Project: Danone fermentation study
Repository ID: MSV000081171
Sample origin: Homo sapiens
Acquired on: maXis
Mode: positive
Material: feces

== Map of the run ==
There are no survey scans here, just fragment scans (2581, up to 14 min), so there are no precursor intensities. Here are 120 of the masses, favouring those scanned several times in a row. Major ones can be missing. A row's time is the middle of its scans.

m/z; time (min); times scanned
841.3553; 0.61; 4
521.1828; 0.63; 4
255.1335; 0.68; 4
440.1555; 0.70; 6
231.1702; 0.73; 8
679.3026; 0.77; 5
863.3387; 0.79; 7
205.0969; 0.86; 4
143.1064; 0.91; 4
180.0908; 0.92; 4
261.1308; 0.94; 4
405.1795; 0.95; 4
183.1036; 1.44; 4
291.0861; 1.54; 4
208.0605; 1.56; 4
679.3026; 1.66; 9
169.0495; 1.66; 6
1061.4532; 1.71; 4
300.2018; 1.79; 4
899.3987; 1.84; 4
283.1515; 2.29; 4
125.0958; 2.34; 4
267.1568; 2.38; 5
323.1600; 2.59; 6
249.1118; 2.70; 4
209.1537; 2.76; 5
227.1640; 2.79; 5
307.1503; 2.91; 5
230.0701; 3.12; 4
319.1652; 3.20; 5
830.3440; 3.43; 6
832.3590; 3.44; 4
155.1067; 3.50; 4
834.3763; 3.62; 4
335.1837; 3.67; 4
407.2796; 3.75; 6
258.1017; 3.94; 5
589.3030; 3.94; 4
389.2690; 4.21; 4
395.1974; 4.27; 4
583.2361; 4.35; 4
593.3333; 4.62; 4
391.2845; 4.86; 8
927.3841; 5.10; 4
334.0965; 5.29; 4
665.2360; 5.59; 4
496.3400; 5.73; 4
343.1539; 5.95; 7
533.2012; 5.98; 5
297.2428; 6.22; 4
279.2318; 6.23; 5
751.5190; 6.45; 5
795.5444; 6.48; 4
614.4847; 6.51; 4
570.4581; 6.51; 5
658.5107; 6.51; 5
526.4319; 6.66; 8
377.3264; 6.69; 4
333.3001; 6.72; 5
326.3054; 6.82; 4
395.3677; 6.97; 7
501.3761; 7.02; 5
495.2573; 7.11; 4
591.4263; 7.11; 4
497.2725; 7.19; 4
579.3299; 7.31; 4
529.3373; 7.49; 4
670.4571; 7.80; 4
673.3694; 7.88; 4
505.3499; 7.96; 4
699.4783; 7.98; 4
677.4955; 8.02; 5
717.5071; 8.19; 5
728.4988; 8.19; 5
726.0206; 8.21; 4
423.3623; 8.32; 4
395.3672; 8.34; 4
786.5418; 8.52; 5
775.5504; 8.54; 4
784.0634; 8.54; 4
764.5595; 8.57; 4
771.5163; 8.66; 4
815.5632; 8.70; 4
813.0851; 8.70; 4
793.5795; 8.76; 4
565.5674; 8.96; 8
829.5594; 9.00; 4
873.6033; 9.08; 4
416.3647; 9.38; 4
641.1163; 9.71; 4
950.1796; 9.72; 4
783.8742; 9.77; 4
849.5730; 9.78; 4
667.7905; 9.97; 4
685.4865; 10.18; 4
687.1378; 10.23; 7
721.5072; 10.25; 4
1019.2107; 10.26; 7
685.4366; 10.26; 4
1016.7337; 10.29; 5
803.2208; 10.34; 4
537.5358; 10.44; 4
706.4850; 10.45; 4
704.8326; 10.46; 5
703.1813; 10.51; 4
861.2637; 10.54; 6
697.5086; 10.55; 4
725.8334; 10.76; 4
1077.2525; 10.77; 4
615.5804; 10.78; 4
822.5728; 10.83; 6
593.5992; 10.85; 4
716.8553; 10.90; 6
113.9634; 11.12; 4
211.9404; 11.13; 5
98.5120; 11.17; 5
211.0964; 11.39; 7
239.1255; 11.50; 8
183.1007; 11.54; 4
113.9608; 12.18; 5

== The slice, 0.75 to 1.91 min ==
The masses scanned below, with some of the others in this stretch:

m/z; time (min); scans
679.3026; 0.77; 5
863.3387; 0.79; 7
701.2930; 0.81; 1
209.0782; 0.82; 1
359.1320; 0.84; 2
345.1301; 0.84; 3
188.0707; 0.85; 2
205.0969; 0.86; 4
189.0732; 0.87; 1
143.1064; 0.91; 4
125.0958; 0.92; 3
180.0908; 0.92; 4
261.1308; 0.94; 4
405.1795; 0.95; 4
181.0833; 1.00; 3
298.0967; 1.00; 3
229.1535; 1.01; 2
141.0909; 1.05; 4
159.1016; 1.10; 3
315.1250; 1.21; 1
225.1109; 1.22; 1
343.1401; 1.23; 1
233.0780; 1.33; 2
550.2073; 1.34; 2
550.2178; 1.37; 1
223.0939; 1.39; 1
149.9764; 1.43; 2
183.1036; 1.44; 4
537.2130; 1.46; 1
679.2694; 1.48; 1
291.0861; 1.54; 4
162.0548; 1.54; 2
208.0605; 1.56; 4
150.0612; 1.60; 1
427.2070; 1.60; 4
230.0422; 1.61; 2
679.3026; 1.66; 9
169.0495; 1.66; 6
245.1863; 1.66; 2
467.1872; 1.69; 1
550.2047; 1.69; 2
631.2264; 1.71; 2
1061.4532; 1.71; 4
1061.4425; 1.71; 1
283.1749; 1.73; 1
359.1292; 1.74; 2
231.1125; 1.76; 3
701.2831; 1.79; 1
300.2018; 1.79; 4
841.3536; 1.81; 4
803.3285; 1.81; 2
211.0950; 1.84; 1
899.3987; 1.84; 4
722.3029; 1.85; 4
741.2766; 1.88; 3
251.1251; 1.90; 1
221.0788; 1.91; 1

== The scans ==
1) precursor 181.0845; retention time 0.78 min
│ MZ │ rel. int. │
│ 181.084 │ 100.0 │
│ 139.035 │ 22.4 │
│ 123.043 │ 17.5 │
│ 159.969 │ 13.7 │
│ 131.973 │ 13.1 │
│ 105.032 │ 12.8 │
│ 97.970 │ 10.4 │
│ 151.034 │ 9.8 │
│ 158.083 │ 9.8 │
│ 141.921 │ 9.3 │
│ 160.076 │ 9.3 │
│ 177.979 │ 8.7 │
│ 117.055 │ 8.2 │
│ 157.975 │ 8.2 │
Formula: undetermined. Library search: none.

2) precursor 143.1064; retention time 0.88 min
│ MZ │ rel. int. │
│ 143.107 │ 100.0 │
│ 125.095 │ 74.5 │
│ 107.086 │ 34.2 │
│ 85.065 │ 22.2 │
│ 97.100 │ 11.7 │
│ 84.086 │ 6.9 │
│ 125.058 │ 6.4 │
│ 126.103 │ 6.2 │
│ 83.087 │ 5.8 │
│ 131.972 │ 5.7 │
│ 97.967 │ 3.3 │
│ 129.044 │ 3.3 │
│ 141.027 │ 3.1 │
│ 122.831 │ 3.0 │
Likely formula C8H14O2 ([M+H]+, ion C8H15O2+). This scan alone may not settle the call.
Annotated peaks:
85.065 = C5H9O+ (C3H6O lost)
97.100 = C7H13+ (CH2O2 lost)
125.095 = C8H13O+ (H2O lost)
143.107 = C8H15O2+ (precursor)

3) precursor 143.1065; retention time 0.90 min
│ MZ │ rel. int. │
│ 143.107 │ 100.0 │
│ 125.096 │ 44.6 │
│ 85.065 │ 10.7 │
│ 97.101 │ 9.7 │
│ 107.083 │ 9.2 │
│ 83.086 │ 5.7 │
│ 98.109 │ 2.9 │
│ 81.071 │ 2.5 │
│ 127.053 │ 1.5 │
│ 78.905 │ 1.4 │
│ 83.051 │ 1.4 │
Likely formula C8H14O2 ([M+H]+, ion C8H15O2+).
Annotated peaks:
83.086 = C6H11+ (C2H4O2 lost)
85.065 = C5H9O+ (C3H6O lost)
97.101 = C7H13+ (CH2O2 lost)
125.096 = C8H13O+ (H2O lost)
143.107 = C8H15O2+ (precursor)

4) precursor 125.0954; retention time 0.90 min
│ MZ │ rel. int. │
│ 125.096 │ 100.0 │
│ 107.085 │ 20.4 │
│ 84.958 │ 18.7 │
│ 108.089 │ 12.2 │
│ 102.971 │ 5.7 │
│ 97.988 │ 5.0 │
Elutes with scan 2, and the two masses fit one molecule, C8H14O2, as [M+H]+ there and [M+H-H2O]+ here. Without that clue: Precursor loses H2O to 107.085. Fragments with one fitting formula: 107.085 C8H11+. Formula: undetermined. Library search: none.

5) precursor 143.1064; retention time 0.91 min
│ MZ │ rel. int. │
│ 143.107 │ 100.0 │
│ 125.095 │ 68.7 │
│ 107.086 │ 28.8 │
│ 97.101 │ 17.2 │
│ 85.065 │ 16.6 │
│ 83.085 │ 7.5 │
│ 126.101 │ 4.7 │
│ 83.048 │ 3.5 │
Likely formula C8H14O2 ([M+H]+, ion C8H15O2+).
Annotated peaks:
83.085 = C6H11+ (C2H4O2 lost)
85.065 = C5H9O+ (C3H6O lost)
97.101 = C7H13+ (CH2O2 lost)
107.086 = C8H11+ (2 H2O lost)
125.095 = C8H13O+ (H2O lost)
143.107 = C8H15O2+ (precursor)

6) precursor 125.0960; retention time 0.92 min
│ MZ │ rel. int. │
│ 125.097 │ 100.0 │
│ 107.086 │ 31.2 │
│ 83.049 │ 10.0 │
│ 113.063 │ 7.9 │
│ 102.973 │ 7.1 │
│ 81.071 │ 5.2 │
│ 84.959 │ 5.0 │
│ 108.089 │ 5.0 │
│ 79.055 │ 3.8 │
Comes out with scan 2, and the two masses fit one molecule, C8H14O2, as [M+H]+ there and [M+H-H2O]+ here. So this ion is probably C8H13O+.
Structure candidates for C8H12O [M+H]+, most likely first:
3-propan-2-ylidenecyclopentan-1-one, CC(C)=C1CCC(=O)C1: 0.04
3,5-Dimethyl-2-cyclohexen-1-one, CC1=CC(=O)CC(C)C1: 0.04
2,4-dimethylcyclohex-2-en-1-one, CC1=CC(C)CCC1=O: 0.04
1-(5-methylcyclopenten-1-yl)ethanone, CC(=O)C1=CCCC1C: 0.03
2,3-Dimethyl-2-cyclohexen-1-one, CC1=C(C)C(=O)CCC1: 0.03
something else: 0.82
Annotated peaks:
79.055 = C6H7+ (C2H6O lost)
83.049 = C5H7O+ (C3H6 lost)
107.086 = C8H11+ (H2O lost)
125.097 = C8H13O+ (precursor)

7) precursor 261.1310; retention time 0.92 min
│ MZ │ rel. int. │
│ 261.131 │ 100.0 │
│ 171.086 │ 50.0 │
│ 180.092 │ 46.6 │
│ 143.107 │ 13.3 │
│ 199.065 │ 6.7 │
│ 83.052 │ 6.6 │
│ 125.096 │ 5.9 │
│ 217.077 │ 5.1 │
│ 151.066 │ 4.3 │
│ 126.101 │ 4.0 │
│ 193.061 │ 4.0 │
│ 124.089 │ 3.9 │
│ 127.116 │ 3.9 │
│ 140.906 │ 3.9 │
Best ion formula, uncertain: C10H22NaO6+. This ion alone may not settle the call.

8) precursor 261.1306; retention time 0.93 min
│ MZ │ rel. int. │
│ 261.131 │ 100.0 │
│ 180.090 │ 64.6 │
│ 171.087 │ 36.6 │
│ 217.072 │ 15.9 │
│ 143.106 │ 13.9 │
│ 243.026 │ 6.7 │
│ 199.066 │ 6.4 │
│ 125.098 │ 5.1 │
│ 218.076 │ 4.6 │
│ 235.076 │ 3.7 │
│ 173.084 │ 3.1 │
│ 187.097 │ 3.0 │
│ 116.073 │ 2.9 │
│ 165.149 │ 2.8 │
Best ion formula, uncertain: C10H22NaO6+. This ion alone may not settle the call.

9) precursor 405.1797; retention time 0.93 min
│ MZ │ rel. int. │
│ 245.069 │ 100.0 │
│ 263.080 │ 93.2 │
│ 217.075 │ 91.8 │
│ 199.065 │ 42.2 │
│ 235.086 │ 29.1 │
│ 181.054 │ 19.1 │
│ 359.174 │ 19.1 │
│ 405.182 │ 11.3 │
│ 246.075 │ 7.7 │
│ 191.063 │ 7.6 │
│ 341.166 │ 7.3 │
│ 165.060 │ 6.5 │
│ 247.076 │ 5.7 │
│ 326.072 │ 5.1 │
Best ion formula, uncertain: C24H25N2O4+. This scan alone may not settle the call.
Annotated peaks:
217.075 = C15H9N2+ (C9H16O4 lost)
235.086 = C15H11N2O+ (C9H14O3 lost)
245.069 = C16H9N2O+ (C8H16O3 lost)
263.080 = C16H11N2O2+ (C8H14O2 lost)
359.174 = C23H23N2O2+ (CH2O2 lost)
405.182 = C24H25N2O4+ (precursor)

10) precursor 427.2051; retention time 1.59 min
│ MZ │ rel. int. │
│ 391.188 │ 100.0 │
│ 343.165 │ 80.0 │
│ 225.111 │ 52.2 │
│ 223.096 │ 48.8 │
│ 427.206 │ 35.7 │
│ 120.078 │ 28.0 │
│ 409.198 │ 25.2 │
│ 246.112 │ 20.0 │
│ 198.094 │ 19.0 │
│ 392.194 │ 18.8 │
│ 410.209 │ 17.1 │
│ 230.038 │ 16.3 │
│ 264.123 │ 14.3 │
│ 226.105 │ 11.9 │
Formula: undetermined. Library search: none.

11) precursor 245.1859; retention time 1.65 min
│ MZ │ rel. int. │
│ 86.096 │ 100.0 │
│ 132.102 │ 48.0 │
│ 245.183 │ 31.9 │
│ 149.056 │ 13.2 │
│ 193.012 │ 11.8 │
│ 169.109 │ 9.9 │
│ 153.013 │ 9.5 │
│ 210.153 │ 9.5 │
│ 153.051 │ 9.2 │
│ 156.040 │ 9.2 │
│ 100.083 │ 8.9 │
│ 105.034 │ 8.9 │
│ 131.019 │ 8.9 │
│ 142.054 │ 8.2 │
Likely formula C12H24N2O3 ([M+H]+, ion C12H25N2O3+). Likely class: Carboxylic acids and derivatives.
Structure candidates for C12H24N2O3 [M+H]+, most likely first:
Leucylleucine, CC(C)CC(N)C(=O)NC(CC(C)C)C(=O)O: 0.10
H-Leu-Ile-OH, CCC(C)C(NC(=O)C(N)CC(C)C)C(=O)O: 0.05
something else: 0.85
Annotated peaks:
86.096 = C5H12N+ (C7H13NO3 lost)
105.034 = C7H5O+
132.102 = C6H14NO2+ (C6H11NO lost)
245.183 = C12H25N2O3+ (precursor)

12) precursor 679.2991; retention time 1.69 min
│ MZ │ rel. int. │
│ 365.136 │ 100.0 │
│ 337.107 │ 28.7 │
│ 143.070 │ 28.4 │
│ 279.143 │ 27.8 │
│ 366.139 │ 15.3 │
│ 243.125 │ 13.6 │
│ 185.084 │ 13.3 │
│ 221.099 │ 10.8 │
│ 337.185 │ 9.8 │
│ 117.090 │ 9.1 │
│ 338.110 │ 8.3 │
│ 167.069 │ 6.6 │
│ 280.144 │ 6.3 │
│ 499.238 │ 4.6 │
Fragments with one fitting formula: 143.070 C7H11O3+, 117.090 C6H13O2+. Formula: undetermined. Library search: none.

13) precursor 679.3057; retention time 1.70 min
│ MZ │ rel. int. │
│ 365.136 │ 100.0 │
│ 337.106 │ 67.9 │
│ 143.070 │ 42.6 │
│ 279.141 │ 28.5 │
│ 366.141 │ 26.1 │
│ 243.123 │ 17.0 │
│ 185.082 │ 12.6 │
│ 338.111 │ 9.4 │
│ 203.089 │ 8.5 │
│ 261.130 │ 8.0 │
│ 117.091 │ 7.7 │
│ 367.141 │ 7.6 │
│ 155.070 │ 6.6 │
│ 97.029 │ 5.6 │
Fragments with one fitting formula: 143.070 C7H11O3+. Formula: undetermined. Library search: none.

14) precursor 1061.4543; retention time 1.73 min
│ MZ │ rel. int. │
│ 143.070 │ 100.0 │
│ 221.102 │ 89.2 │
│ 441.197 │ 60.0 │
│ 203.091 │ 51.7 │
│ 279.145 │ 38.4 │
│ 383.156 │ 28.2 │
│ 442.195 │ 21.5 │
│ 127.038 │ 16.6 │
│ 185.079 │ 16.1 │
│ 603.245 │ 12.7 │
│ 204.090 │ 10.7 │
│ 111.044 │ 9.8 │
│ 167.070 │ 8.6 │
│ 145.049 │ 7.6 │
Fragments with one fitting formula: 145.049 C6H9O4+, 143.070 C7H11O3+, 111.044 C6H7O2+. Formula: undetermined. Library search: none.

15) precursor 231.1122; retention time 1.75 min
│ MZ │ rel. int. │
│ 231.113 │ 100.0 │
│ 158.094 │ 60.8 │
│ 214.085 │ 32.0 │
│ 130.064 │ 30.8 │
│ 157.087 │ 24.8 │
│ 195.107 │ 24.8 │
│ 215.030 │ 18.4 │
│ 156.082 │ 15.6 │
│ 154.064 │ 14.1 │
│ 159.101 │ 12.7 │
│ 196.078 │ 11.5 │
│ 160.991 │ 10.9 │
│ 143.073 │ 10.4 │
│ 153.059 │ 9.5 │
Composition C13H15N2O2+; not identified further. This scan alone may not settle the call.

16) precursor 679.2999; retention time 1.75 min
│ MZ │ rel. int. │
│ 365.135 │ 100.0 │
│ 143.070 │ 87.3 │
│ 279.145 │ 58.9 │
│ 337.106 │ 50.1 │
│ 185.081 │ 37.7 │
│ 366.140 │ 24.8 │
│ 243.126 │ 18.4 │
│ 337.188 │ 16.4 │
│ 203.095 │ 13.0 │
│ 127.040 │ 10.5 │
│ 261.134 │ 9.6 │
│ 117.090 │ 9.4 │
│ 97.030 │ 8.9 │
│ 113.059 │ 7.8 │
Fragments with one fitting formula: 113.059 C6H9O2+. Formula: undetermined. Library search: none.

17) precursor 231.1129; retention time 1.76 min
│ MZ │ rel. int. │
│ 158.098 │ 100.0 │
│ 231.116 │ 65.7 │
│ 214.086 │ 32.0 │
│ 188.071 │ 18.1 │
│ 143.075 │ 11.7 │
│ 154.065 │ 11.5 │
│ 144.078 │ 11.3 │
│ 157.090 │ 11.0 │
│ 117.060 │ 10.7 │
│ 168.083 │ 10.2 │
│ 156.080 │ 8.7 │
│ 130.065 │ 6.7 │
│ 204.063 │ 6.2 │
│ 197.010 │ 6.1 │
Precursor loses NH3 to 214.086. Fragments with one fitting formula: 156.080 C11H10N+, 130.065 C9H8N+. Formula: undetermined. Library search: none.

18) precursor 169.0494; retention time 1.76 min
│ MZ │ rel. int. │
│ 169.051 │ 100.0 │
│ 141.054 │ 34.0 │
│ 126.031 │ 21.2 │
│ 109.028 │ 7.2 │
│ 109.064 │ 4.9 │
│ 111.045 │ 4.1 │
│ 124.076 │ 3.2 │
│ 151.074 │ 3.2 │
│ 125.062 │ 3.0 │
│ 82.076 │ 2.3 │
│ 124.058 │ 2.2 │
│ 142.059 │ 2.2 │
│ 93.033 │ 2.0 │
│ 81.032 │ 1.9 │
Precursor loses CO to 141.054, C2H4O2 to 109.028. Candidate ion formulas, none certain: C8H9O4+ 0.95. The first would be C8H8O4 as [M+H]+. Assuming C8H9O4+: assigned product ions: 141.054 C7H9O3+, 109.028 C6H5O2+, 93.033 C6H5O+. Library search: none.

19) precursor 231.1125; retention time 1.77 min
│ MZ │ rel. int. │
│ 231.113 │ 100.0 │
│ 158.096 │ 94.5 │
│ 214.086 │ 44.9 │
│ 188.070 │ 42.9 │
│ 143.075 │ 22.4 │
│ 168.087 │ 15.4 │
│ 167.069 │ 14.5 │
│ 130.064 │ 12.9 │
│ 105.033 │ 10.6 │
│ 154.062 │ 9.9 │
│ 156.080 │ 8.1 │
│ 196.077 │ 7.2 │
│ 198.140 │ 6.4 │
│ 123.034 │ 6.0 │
Tentatively Tetrahydroharman-3-carboxylic acid, CC1NC(C(=O)O)Cc2c1[nH]c1ccccc21 or a related isomer (C13H14N2O2, [M+H]+).
Structure candidates for C13H14N2O2 [M+H]+, most likely first:
Tetrahydroharman-3-carboxylic acid, CC1NC(C(=O)O)Cc2c1[nH]c1ccccc21: 0.44
something else: 0.56
Annotated peaks:
105.033 = C7H5O+ (C6H10N2O lost)
130.064 = C9H8N+ (C4H7NO2 lost)
156.080 = C11H10N+ (C2H5NO2 lost)
158.096 = C11H12N+ (C2H3NO2 lost)
188.070 = C11H10NO2+ (C2H5N lost)
214.086 = C13H12NO2+ (NH3 lost)
231.113 = C13H15N2O2+ (precursor)

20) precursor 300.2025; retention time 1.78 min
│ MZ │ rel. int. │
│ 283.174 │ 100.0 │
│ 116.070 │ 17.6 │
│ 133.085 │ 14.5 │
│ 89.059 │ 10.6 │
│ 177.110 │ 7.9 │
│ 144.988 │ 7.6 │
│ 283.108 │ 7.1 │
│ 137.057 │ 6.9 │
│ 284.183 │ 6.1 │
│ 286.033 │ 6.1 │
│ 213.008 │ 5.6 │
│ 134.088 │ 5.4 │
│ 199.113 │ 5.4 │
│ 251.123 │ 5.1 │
Tentatively Hexaethylene glycol, OCCOCCOCCOCCOCCOCCO (C12H26O7, [M+NH4]+). This scan alone may not settle the call.
Structure candidates for C12H26O7 [M+NH4]+, most likely first:
Hexaethylene glycol, OCCOCCOCCOCCOCCOCCO: 0.54
something else: 0.46
Annotated peaks:
89.059 = C4H9O2+
133.085 = C6H13O3+
283.174 = C12H27O7+ (NH3 lost)

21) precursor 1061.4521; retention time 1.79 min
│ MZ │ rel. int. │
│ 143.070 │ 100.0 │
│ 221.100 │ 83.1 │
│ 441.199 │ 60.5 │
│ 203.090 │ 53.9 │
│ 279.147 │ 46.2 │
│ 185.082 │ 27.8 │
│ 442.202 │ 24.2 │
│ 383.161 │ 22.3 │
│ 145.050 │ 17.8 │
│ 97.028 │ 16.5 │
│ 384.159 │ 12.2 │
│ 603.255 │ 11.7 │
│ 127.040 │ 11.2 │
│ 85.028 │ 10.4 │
Fragments with one fitting formula: 145.050 C7H5N4+, 143.070 C7H11O3+, 97.028 C5H5O2+, 85.028 C4H5O2+. Formula: undetermined. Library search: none.

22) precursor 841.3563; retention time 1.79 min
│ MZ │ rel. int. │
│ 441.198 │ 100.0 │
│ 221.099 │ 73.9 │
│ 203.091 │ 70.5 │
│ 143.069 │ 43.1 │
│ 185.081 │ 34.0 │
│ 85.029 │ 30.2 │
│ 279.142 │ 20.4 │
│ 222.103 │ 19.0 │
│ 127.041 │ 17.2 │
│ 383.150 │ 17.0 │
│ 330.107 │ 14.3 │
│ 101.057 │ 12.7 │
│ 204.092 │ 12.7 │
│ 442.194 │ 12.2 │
Fragments with one fitting formula: 85.029 C4H5O2+. Formula: undetermined. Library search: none.

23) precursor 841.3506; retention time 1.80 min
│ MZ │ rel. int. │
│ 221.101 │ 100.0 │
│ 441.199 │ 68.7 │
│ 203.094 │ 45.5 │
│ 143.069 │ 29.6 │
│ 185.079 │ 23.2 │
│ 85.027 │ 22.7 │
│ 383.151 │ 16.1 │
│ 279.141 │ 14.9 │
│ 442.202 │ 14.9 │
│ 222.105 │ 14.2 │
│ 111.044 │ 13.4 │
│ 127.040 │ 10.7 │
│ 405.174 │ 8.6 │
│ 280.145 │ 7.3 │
Fragments with one fitting formula: 111.044 C6H7O2+. Formula: undetermined. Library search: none.

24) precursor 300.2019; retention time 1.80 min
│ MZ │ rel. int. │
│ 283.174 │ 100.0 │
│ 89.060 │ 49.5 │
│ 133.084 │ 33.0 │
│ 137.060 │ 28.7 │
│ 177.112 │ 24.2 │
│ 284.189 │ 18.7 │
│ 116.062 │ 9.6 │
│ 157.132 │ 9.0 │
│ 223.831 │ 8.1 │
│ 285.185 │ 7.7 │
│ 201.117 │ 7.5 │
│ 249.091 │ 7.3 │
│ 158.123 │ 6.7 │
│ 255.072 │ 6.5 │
Tentatively Hexaethylene glycol, OCCOCCOCCOCCOCCOCCO (C12H26O7, [M+NH4]+).
Structure candidates for C12H26O7 [M+NH4]+, most likely first:
Hexaethylene glycol, OCCOCCOCCOCCOCCOCCO: 0.56
something else: 0.44
Annotated peaks:
89.060 = C4H9O2+
137.060 = C8H9O2+
283.174 = C12H27O7+ (NH3 lost)

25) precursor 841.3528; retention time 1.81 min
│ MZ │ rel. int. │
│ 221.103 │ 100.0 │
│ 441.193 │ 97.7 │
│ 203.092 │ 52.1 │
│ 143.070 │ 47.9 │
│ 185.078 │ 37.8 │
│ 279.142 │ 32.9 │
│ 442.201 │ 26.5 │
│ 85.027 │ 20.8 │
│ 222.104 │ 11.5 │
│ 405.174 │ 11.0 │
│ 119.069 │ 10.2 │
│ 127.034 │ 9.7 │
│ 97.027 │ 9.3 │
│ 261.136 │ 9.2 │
Fragments with one fitting formula: 143.070 C7H11O3+, 119.069 C5H11O3+. Formula: undetermined. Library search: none.

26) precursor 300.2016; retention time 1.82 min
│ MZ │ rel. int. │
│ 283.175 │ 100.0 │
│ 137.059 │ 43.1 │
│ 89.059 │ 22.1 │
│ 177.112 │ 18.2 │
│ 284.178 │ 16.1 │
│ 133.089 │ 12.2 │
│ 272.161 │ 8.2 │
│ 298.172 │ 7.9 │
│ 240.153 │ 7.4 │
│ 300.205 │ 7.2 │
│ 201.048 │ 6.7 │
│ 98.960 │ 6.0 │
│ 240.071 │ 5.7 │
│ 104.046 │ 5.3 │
Tentatively Hexaethylene glycol, OCCOCCOCCOCCOCCOCCO (C12H26O7, [M+NH4]+). This scan alone may not settle the call.
Structure candidates for C12H26O7 [M+NH4]+, most likely first:
Hexaethylene glycol, OCCOCCOCCOCCOCCOCCO: 0.54
something else: 0.46
Annotated peaks:
89.059 = C4H9O2+
137.059 = C8H9O2+
283.175 = C12H27O7+ (NH3 lost)

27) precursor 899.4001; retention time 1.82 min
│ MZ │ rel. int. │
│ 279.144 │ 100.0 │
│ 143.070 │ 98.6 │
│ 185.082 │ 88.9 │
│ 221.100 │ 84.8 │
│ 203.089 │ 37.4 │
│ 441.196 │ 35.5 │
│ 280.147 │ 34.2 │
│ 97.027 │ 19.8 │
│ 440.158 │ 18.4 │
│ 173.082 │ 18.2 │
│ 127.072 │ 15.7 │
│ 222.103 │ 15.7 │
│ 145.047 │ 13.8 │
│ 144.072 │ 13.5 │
Fragments with one fitting formula: 173.082 C9H9N4+, 143.070 C7H11O3+. Formula: undetermined. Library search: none.

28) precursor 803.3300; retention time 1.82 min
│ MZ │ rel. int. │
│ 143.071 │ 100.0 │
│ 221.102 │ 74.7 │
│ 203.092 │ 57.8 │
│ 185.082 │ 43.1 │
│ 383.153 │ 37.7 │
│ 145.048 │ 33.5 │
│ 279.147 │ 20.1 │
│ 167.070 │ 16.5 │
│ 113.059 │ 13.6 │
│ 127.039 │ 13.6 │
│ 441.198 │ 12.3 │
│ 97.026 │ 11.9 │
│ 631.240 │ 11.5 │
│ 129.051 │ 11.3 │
Fragments with one fitting formula: 127.039 C6H7O3+, 113.059 C6H9O2+. Formula: undetermined. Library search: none.

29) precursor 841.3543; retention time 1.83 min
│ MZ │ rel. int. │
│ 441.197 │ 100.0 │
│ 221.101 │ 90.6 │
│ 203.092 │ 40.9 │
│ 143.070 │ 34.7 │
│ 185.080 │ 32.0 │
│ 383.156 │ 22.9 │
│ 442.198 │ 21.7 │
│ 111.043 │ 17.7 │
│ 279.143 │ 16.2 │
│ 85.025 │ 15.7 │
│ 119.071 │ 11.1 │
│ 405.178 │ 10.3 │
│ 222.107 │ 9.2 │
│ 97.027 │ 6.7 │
Likely formula C33H60O24 ([M+H]+, ion C33H61O24+).
Annotated peaks:
97.027 = C5H5O2+
111.043 = C6H7O2+
119.071 = C5H11O3+
143.070 = C7H11O3+
185.080 = C9H13O4+
203.092 = C9H15O5+
221.101 = C9H17O6+
279.143 = C12H23O7+

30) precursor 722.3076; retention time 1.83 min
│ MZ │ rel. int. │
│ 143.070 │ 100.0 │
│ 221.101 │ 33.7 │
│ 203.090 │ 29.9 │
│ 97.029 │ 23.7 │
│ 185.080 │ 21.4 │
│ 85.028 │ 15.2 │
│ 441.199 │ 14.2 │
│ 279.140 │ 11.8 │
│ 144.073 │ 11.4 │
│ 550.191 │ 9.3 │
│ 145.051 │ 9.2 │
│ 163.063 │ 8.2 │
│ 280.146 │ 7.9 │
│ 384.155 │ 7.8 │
Fragments with one fitting formula: 145.051 C7H5N4+, 85.028 C4H5O2+. Formula: undetermined. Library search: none.

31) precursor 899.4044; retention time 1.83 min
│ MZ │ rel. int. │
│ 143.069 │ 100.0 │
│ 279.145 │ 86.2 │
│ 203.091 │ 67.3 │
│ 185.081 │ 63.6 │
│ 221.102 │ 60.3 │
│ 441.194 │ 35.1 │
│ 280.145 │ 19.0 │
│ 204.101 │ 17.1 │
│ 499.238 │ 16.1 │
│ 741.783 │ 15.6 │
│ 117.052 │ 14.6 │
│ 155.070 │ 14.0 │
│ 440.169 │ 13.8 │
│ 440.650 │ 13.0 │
Fragments with one fitting formula: 155.070 C8H11O3+, 143.069 C7H11O3+. Formula: undetermined. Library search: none.

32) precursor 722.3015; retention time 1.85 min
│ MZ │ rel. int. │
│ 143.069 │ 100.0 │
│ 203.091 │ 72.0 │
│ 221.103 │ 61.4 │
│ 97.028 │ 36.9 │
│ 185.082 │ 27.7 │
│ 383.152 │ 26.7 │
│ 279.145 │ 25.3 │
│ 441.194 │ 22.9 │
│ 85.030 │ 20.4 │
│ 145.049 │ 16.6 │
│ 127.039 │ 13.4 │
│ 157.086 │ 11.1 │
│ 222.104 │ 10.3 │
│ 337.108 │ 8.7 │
Fragments with one fitting formula: 145.049 C6H9O4+, 127.039 C6H7O3+, 97.028 C5H5O2+. Formula: undetermined. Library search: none.

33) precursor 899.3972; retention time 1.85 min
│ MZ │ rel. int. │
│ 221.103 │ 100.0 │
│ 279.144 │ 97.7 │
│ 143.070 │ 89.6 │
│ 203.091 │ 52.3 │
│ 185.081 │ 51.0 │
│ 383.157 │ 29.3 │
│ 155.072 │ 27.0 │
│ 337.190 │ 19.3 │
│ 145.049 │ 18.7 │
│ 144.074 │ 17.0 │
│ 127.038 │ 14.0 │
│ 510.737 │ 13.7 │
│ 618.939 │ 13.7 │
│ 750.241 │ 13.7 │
Fragments with one fitting formula: 143.070 C7H11O3+, 127.038 C6H7O3+. Formula: undetermined. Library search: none.

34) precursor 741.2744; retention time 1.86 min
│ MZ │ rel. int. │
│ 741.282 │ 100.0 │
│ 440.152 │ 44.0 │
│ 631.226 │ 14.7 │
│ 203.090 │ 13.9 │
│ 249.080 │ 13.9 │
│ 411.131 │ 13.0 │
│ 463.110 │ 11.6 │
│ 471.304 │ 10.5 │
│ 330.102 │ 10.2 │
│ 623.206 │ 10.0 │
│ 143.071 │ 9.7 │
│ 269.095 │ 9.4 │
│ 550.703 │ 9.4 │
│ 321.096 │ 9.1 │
Formula: undetermined. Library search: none.

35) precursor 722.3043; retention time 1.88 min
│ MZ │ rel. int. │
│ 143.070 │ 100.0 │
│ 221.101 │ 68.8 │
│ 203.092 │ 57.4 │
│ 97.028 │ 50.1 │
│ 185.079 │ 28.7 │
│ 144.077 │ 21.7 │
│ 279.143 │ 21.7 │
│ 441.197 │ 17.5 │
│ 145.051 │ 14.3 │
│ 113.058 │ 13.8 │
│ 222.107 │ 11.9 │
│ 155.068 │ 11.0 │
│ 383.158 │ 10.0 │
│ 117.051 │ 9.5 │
Fragments with one fitting formula: 145.051 C7H5N4+, 144.077 C5H10N3O2+, 143.070 C7H11O3+, 97.028 C5H5O2+. Formula: undetermined. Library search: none.

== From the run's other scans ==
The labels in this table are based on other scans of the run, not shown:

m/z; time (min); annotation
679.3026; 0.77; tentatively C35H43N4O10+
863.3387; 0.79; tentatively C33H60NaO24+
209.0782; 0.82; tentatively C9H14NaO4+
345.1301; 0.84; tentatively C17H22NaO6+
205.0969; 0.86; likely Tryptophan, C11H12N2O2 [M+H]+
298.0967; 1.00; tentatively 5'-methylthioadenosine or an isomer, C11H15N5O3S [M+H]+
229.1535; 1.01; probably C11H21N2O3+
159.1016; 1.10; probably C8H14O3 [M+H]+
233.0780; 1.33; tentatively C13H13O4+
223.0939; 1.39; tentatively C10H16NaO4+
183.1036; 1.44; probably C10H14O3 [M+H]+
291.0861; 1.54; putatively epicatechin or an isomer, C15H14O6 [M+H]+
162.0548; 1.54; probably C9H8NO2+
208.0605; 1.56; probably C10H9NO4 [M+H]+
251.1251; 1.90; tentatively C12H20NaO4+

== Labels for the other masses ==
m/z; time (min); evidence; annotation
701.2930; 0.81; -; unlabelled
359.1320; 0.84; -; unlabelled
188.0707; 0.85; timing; probably [M+H-NH3]+ of the molecule that gives 205.0969 (likely Tryptophan)
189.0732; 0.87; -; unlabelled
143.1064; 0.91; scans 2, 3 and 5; probably C8H14O2 [M+H]+
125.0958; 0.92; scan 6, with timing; probably [M+H-H2O]+ of the molecule that gives 143.1064 (C8H14O2)
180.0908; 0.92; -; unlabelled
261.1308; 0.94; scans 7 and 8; tentatively C10H22NaO6+
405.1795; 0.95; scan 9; tentatively C24H25N2O4+
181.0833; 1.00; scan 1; unlabelled
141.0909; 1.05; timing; probably [M+H-H2O]+ of the molecule that gives 159.1016 (C8H14O3)
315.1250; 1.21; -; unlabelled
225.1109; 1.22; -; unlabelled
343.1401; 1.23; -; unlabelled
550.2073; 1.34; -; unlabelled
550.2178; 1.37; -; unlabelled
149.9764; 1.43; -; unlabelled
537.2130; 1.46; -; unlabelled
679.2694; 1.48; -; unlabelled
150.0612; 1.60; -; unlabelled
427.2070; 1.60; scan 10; unlabelled
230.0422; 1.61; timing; probably [M+Na]+ of the molecule that gives 208.0605 (C10H9NO4)
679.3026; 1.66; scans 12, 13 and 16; unlabelled
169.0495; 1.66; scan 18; unlabelled
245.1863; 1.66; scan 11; probably C12H24N2O3 [M+H]+
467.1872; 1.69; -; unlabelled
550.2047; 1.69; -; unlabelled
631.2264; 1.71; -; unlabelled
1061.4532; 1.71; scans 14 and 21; unlabelled
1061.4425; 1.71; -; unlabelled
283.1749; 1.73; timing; probably [M+H]+ of the molecule that gives 300.2018 (tentatively Hexaethylene glycol), usually a lab contaminant
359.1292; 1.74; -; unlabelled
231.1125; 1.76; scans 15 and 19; tentatively Tetrahydroharman-3-carboxylic acid or an isomer, C13H14N2O2 [M+H]+
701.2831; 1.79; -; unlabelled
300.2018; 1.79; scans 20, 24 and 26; tentatively Hexaethylene glycol, C12H26O7 [M+NH4]+, usually a lab contaminant
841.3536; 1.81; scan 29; probably C33H60O24 [M+H]+
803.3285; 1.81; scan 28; unlabelled
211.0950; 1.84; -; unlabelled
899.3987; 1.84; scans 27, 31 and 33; unlabelled
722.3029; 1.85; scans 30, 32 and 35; unlabelled
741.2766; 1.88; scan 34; unlabelled
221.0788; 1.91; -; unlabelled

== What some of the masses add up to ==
- At 0.86 min, 2 masses probably come from one molecule, likely Tryptophan (C11H12N2O2): 205.0969 [M+H]+ and 188.0707 [M+H-NH3]+.
- At 0.91 min, 2 masses probably come from one molecule, C8H14O2: 143.1064 [M+H]+ and 125.0958 [M+H-H2O]+.
- At 1.10 min, 2 masses probably come from one molecule, C8H14O3: 159.1016 [M+H]+ and 141.0909 [M+H-H2O]+.
- At 1.56 min, 2 masses probably come from one molecule, C10H9NO4: 208.0605 [M+H]+ and 230.0422 [M+Na]+.
- At 1.79 min, 2 masses probably come from one molecule, tentatively Hexaethylene glycol (C12H26O7), usually a lab contaminant: 300.2018 [M+NH4]+ and 283.1749 [M+H]+.